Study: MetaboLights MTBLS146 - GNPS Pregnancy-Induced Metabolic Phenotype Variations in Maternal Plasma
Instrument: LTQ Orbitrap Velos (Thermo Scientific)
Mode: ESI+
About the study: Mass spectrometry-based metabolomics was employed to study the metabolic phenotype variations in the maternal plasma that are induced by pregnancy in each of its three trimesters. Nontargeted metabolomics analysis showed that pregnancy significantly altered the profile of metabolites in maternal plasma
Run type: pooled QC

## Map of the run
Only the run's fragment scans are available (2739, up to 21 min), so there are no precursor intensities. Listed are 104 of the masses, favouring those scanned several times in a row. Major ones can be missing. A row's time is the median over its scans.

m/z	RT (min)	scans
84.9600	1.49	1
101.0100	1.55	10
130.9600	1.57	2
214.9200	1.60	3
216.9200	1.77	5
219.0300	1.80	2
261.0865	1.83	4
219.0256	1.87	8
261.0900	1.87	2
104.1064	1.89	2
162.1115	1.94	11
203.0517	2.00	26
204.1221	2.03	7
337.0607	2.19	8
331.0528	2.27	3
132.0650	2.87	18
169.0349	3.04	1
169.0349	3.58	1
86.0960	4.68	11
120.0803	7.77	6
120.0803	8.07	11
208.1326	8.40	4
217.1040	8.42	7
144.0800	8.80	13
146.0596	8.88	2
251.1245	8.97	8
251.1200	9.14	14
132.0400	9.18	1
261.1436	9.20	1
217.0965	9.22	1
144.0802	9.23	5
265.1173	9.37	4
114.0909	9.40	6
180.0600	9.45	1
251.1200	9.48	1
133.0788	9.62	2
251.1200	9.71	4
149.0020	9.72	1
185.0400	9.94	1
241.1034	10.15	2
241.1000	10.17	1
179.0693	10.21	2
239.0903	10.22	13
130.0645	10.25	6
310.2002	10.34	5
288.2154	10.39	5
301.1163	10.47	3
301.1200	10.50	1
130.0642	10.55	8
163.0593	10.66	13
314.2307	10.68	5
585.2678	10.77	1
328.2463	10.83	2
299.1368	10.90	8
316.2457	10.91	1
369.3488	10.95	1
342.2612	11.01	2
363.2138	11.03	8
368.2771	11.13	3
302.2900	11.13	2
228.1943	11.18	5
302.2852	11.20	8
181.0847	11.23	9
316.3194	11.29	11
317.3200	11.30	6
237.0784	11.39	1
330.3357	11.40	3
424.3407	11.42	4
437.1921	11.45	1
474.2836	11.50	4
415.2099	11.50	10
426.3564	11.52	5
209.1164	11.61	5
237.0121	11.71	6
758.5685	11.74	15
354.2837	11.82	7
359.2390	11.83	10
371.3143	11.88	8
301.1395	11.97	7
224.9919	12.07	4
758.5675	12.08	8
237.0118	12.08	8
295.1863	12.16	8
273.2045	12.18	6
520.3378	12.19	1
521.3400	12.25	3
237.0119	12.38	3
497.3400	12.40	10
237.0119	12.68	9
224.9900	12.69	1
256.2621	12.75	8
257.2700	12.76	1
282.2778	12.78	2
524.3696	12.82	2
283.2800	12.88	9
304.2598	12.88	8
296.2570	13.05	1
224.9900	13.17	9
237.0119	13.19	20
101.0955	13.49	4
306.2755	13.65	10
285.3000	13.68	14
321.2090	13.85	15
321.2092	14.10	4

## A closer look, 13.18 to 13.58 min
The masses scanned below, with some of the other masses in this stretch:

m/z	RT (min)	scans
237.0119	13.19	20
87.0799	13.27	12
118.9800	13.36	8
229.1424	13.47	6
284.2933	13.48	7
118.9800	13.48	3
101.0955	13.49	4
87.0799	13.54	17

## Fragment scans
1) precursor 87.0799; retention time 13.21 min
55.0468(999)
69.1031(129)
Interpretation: Tentative composition C5H11O+. A better scan would help confirm this. Some main peaks are unassigned, so the spectrum may be mixed.

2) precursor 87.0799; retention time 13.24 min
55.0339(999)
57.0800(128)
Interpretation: The ion is C5H11O+. A better scan would help confirm this. Some main peaks are unassigned, so the spectrum may be mixed.

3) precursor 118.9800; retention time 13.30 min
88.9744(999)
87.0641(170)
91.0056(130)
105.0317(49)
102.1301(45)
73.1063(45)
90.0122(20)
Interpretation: Likely inorganic or metal-containing ion. A better scan would help confirm this. Estimated probability 0.78.

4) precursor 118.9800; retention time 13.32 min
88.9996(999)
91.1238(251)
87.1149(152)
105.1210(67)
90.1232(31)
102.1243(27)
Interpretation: Likely inorganic or metal-containing ion. A better scan would help confirm this. Estimated probability 0.78.

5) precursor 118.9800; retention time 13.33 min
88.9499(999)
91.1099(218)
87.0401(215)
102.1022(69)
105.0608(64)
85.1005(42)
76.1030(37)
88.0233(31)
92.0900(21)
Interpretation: Likely inorganic or metal-containing ion. A better scan would help confirm this. Estimated probability 0.78.

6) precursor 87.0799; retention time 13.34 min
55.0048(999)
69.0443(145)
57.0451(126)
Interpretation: Tentative composition C5H11O+. A better scan would help confirm this. Some main peaks are unassigned, so the spectrum may be mixed.

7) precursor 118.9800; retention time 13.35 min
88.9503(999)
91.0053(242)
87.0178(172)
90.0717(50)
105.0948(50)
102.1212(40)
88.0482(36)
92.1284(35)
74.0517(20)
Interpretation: Likely inorganic or metal-containing ion. A better scan would help confirm this. Estimated probability 0.78.

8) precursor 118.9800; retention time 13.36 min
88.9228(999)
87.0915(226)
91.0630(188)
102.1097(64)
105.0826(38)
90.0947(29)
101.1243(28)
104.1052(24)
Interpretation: Likely inorganic or metal-containing ion. A better scan would help confirm this. Estimated probability 0.78.

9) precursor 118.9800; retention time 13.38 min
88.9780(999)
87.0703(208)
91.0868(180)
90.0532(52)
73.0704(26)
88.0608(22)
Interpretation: Likely inorganic or metal-containing ion. A better scan would help confirm this. Estimated probability 0.78.

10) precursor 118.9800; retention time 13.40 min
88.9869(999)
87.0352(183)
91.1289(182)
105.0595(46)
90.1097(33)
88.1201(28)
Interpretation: Likely inorganic or metal-containing ion. A better scan would help confirm this. Estimated probability 0.78.

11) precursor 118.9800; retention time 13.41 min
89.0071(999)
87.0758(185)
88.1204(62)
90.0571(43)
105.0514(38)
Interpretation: Likely inorganic or metal-containing ion. A better scan would help confirm this. Estimated probability 0.78.

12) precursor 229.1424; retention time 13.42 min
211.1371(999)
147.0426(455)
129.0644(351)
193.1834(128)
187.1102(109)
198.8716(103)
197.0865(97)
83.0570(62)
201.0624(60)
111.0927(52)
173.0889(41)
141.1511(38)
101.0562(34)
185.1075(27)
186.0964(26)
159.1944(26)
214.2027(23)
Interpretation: Tentative composition C12H21O4+. A better scan would help confirm this. Some main peaks are unassigned, so the spectrum may be mixed.

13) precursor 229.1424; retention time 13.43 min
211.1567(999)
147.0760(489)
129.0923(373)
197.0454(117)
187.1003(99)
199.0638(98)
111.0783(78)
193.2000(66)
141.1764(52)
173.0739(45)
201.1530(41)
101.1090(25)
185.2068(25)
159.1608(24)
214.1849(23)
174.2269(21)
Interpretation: Tentative composition C12H21O4+. A better scan would help confirm this. Some main peaks are unassigned, so the spectrum may be mixed.

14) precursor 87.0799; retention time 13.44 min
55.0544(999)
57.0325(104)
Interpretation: Tentative composition C5H11O+. Estimated probability 0.89.
Structure candidates for C5H10O [M+H]+, most likely first: Isovaleraldehyde, CC(C)CC=O, p=0.25; 3-Pentanone, CCC(=O)CC, p=0.11; 2-Pentanone, CCCC(C)=O, p=0.09; 2-methylbutanal, CCC(C)C=O, p=0.08; not listed, p=0.47
Peak assignments: 55.0544 = C4H7+ (loss of CH4O); 57.0325 = C3H5O+ (loss of C2H6)

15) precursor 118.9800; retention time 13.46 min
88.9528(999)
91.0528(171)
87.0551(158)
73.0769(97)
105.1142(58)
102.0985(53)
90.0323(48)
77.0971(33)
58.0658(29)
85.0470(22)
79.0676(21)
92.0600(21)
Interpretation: Likely inorganic or metal-containing ion. A better scan would help confirm this. Estimated probability 0.78.

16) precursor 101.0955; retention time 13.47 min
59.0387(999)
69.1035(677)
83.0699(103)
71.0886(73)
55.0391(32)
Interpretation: The ion is C6H13O+. A better scan would help confirm this. Some main peaks are unassigned, so the spectrum may be mixed.

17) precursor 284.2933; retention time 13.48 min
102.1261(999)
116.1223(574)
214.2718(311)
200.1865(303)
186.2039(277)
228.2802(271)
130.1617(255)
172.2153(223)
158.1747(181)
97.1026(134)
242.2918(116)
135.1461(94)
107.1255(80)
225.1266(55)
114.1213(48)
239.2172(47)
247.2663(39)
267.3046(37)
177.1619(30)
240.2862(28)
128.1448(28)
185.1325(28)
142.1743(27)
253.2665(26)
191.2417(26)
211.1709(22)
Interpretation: Tentative composition C18H38NO+. A better scan would help confirm this. Some main peaks are unassigned, so the spectrum may be mixed.

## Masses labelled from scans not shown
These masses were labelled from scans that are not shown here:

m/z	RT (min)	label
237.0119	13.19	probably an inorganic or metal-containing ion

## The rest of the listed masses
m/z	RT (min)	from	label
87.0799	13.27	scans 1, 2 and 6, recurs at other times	tentatively C5H11O+ (the spectrum may be mixed) (perhaps background, or a peak's tail)
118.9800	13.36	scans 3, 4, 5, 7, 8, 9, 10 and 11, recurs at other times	probably an inorganic or metal-containing ion (perhaps background, or a peak's tail)
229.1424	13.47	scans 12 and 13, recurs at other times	tentatively C12H21O4+ (the spectrum may be mixed) (perhaps background, or a peak's tail)
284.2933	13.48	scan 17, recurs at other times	tentatively C18H38NO+ (the spectrum may be mixed) (perhaps background, or a peak's tail)
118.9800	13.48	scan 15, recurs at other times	probably an inorganic or metal-containing ion (perhaps background, or a peak's tail)
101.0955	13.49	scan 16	probably C6H13O+ (the spectrum may be mixed)
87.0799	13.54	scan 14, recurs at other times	tentatively C5H11O+ (perhaps background, or a peak's tail)